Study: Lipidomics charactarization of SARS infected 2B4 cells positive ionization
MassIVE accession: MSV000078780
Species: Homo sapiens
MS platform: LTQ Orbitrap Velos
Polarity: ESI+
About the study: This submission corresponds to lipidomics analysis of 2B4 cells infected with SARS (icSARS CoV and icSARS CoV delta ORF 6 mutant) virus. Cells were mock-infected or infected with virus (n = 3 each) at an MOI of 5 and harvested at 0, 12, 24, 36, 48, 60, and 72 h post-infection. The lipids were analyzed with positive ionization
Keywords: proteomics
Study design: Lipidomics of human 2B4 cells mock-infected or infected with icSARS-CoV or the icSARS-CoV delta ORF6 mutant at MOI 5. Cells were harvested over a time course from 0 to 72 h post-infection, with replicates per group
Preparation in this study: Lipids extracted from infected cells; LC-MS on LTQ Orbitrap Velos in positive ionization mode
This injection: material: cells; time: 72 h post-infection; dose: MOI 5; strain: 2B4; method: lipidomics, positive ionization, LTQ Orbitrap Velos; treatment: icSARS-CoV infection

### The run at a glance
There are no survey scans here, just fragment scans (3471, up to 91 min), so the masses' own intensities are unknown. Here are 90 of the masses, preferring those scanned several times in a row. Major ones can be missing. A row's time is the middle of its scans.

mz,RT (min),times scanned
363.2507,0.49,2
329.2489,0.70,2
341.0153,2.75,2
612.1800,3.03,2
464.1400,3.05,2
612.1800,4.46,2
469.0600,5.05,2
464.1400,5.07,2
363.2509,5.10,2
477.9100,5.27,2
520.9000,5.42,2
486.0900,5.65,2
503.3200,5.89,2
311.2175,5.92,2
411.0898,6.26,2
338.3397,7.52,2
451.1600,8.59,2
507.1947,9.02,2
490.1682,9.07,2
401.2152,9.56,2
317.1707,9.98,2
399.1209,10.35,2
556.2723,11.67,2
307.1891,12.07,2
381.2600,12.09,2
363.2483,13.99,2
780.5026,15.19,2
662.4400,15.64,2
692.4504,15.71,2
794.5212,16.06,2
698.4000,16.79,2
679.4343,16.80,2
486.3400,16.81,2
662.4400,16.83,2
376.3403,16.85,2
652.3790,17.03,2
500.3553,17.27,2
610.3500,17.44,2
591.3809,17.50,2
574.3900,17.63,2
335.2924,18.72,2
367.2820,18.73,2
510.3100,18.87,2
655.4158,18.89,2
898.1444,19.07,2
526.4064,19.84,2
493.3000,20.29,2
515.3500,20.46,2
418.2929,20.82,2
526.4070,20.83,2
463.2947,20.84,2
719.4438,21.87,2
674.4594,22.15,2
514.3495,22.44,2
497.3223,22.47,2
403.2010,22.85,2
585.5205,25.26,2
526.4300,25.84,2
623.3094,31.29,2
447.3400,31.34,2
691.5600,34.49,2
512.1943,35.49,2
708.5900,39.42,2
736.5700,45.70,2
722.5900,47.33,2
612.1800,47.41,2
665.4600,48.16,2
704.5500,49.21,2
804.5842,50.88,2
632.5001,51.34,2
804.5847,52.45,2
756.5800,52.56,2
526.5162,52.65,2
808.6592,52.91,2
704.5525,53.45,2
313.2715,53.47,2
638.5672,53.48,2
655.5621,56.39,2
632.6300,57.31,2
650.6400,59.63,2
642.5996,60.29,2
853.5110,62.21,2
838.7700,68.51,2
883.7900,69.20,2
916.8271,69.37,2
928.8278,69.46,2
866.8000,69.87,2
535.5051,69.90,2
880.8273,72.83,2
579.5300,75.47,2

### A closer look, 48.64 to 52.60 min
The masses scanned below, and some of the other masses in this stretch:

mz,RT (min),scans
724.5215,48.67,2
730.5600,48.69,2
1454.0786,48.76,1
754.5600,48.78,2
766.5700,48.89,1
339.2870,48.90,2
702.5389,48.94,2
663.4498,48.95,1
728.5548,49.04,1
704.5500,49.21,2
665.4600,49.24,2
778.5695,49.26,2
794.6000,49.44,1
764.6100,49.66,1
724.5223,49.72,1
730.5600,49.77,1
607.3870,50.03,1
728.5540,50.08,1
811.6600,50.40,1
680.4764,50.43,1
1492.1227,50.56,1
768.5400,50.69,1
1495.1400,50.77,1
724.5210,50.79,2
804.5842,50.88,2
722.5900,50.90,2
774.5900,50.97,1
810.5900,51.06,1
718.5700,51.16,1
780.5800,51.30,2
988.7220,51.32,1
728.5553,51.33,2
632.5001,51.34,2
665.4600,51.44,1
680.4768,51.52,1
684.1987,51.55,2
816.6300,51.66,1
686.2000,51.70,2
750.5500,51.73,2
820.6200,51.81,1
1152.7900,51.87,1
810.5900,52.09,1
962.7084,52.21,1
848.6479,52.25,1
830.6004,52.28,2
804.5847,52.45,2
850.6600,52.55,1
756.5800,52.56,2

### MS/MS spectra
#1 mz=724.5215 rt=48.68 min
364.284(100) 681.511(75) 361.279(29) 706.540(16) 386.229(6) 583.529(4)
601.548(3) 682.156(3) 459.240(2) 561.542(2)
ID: Best ion formula, uncertain: C41H75NO7P+. A better scan would help confirm this.

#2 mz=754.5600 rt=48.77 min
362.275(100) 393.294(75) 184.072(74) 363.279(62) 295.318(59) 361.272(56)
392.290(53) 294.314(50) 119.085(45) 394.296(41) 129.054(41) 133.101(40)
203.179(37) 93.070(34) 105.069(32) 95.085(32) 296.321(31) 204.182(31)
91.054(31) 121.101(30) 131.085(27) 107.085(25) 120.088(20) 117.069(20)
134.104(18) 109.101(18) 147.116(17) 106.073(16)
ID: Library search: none. No formula scored well. Low-mass fragments fit 147.116 C11H15+, 133.101 C10H13+, 131.085 C10H11+, 129.054 C6H9O3+, 121.101 C9H13+, 119.085 C9H11+, 117.069 C9H9+, 109.101 C8H13+, 107.085 C8H11+, 105.069 C8H9+, 95.085 C7H11+, 93.070 C7H9+, 91.054 C7H7+. Often a marker: 91.054 (benzyl or tropylium); isomers are possible.

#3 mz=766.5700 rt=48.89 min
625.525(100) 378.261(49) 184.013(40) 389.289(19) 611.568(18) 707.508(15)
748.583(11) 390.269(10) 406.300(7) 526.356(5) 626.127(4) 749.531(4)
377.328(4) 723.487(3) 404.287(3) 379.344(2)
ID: Best ion formula, uncertain: C44H81NO7P+. A better scan would help confirm this.

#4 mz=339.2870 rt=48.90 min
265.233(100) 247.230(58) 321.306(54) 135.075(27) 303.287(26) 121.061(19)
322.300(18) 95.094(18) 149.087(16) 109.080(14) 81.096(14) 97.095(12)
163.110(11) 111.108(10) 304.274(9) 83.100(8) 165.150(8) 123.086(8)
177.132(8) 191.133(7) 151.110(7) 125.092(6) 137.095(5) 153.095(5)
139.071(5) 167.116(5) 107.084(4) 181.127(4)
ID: Ion formula C21H39O3+; adduct and structure open. A better scan would help confirm this. Some main peaks are unassigned, so the spectrum may be mixed.

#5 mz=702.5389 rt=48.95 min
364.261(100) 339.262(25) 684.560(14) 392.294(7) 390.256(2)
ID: Ion formula C39H77NO7P+; adduct and structure open. (p = 0.97) Likely class: Glycerophospholipids. A better scan would help confirm this.

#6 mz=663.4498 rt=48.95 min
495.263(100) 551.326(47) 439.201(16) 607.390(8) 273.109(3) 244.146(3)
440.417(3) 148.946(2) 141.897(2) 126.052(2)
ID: Likely Tris(2,4-di-tert-butylphenyl)phosphate, CC(C)(C)c1ccc(OP(=O)(Oc2ccc(C(C)(C)C)cc2C(C)(C)C)Oc2ccc(C(C)(C)C)cc2C(C)(C)C)c(C(C)(C)C)c1 or a close isomer (C42H63O4P, [M+H]+). (p = 0.75). Likely class: Organic phosphoric acids and derivatives.
Possible structures for C42H63O4P [M+H]+ (probability):
  40% Tris(2,4-di-tert-butylphenyl)phosphate, CC(C)(C)c1ccc(OP(=O)(Oc2ccc(C(C)(C)C)cc2C(C)(C)C)Oc2ccc(C(C)(C)C)cc2C(C)(C)C)c(C(C)(C)C)c1
  4% tris(3,5-ditert-butylphenyl) phosphate, CC(C)(C)c1cc(OP(=O)(Oc2cc(C(C)(C)C)cc(C(C)(C)C)c2)Oc2cc(C(C)(C)C)cc(C(C)(C)C)c2)cc(C(C)(C)C)c1
  56% not listed
Annotated peaks:
  439.201 = C26H32O4P+
  495.263 = C30H40O4P+
  551.326 = C34H48O4P+
  607.390 = C38H56O4P+ loss of C4H8

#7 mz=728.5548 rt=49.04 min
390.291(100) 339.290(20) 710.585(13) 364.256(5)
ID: Likely the lipid PE O-36:3 (C41H78NO7P, [M+H]+). (p = 0.83).
Annotated peaks:
  339.290 = C24H37N+•

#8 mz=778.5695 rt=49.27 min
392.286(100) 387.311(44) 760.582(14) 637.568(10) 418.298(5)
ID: Best ion formula, uncertain: C45H81NO7P+. A better scan would help confirm this.

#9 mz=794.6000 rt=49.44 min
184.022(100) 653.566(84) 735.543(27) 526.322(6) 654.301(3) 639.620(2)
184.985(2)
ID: Best ion formula, uncertain: C46H85NO7P+. A better scan would help confirm this.

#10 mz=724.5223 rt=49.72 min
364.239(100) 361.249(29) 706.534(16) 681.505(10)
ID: Best ion formula, uncertain: C41H75NO7P+. (p = 0.80) Likely class: Glycerophospholipids. A better scan would help confirm this.

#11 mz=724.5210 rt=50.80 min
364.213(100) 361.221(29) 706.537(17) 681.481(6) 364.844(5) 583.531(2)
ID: Ion formula C41H75NO7P+; adduct and structure open. (p = 0.97). Likely class: Glycerophospholipids. A better scan would help confirm this.
Annotated peaks:
  364.213 = C21H33O3P+•
  681.481 = C39H70O7P+ loss of C2H5N

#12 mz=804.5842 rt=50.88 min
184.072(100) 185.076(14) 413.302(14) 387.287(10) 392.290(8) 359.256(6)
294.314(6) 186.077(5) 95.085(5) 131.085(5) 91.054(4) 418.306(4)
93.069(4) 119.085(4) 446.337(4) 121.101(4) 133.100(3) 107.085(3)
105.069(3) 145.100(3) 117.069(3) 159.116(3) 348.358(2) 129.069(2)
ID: Ion formula C47H83NO7P+; adduct and structure open. (p = 0.98). Likely class: Glycerophospholipids.
Annotated peaks:
  91.054 = C7H7+
  93.069 = C7H9+
  95.085 = C7H11+
  119.085 = C9H11+
  131.085 = C10H11+
  184.072 = C5H15NO4P+
  294.314 = C20H40N+
  359.256 = C23H35O3+
  387.287 = C25H39O3+
  392.290 = C20H43NO4P+
  418.306 = C22H45NO4P+

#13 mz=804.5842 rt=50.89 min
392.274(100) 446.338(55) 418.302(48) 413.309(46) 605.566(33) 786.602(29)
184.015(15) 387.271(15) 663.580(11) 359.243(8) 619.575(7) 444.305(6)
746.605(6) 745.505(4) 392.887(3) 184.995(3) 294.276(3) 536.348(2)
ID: Best ion formula, uncertain: C47H83NO7P+.

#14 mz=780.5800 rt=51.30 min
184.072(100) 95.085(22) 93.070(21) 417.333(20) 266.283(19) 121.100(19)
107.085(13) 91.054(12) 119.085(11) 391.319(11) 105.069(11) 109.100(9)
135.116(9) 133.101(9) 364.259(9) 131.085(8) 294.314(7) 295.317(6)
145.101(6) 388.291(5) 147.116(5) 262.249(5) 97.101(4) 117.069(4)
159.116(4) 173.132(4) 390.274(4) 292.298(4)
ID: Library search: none. No formula scored well. Low-mass fragments fit 147.116 C11H15+, 145.101 C11H13+, 135.116 C10H15+, 133.101 C10H13+, 131.085 C10H11+, 121.100 C9H13+, 119.085 C9H11+, 109.100 C8H13+, 107.085 C8H11+, 105.069 C8H9+, 95.085 C7H11+, 93.070 C7H9+, 91.054 C7H7+.

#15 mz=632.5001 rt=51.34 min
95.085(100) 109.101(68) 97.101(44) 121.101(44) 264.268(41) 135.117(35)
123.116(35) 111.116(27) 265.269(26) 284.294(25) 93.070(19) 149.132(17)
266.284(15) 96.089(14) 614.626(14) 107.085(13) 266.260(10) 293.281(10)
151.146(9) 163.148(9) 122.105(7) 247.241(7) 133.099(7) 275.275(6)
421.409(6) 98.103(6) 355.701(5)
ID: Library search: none. Formula candidates: C42H66NO3+ 0.65. If C42H66NO3+: fragments: 284.294 C18H38NO+, 264.268 C18H34N+, 247.241 C18H31+, 163.148 C12H19+, 149.132 C11H17+, 135.117 C10H15+, 123.116 C9H15+, 121.101 C9H13+, 111.116 C8H15+, 109.101 C8H13+, 107.085 C8H11+, 97.101 C7H13+, 95.085 C7H11+, 93.070 C7H9+.

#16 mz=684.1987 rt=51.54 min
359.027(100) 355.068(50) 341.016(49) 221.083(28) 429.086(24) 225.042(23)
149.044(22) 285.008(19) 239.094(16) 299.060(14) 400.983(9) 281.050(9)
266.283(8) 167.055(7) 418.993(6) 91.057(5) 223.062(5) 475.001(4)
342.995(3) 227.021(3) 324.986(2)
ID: Reads as siloxane background ion. (p = 0.95)

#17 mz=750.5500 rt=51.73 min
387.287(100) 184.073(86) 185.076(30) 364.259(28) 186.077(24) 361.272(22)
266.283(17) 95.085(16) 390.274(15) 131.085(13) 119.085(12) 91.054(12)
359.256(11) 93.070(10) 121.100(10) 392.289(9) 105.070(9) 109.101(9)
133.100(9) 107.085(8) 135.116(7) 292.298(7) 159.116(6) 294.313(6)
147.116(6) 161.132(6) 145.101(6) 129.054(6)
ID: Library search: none. No formula scored well. Low-mass fragments fit 159.116 C12H15+, 147.116 C11H15+, 145.101 C11H13+, 135.116 C10H15+, 133.100 C10H13+, 131.085 C10H11+, 129.054 C6H9O3+, 121.100 C9H13+, 119.085 C9H11+, 109.101 C8H13+, 107.085 C8H11+, 105.070 C8H9+, 95.085 C7H11+, 93.070 C7H9+, 91.054 C7H7+.

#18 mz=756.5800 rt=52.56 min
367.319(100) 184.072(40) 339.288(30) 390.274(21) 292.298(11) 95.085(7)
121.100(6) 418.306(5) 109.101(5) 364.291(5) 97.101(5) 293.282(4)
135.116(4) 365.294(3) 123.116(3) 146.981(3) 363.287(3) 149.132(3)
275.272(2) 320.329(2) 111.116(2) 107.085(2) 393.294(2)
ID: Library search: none. No formula scored well. Low-mass fragments fit 121.100 C9H13+, 109.101 C8H13+, 95.085 C7H11+.

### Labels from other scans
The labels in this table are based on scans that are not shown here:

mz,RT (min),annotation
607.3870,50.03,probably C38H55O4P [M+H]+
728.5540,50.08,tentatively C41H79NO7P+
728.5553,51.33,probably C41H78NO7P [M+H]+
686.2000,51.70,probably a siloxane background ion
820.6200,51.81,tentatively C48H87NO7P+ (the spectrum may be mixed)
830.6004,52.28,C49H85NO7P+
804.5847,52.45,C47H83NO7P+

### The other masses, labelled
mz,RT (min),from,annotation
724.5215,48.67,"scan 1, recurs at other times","tentatively C41H75NO7P+ (perhaps background, or a peak's tail)"
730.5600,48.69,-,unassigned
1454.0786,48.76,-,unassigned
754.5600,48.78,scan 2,unassigned
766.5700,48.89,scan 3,tentatively C44H81NO7P+
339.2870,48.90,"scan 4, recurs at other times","probably C21H39O3+ (the spectrum may be mixed) (perhaps background, or a peak's tail)"
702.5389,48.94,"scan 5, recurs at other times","probably C39H77NO7P+ (perhaps background, or a peak's tail)"
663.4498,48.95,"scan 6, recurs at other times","likely Tris(2,4-di-tert-butylphenyl)phosphate or an isomer, C42H63O4P [M+H]+, usually a lab contaminant (perhaps background, or a peak's tail)"
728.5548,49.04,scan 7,"likely PE O-36:3, C41H78NO7P [M+H]+"
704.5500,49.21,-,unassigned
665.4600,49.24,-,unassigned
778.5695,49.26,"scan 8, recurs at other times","tentatively C45H81NO7P+ (perhaps background, or a peak's tail)"
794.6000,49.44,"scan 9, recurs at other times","tentatively C46H85NO7P+ (perhaps background, or a peak's tail)"
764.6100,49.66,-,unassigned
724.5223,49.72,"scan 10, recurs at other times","tentatively C41H75NO7P+ (perhaps background, or a peak's tail)"
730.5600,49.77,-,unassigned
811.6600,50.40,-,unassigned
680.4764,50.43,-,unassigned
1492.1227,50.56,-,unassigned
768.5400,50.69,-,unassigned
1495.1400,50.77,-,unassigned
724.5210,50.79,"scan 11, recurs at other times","probably C41H75NO7P+ (perhaps background, or a peak's tail)"
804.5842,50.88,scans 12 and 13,C47H83NO7P+
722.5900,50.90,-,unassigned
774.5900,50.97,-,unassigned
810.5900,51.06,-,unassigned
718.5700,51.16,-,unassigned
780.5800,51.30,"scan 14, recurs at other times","unassigned (perhaps background, or a peak's tail)"
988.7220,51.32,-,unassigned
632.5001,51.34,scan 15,unassigned
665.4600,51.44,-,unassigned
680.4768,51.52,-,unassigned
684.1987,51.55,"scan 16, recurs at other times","probably a siloxane background ion (perhaps background, or a peak's tail)"
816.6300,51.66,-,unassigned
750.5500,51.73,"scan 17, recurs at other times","unassigned (perhaps background, or a peak's tail)"
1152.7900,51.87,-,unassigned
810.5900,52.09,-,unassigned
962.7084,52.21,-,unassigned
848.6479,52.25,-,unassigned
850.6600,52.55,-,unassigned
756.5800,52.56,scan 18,unassigned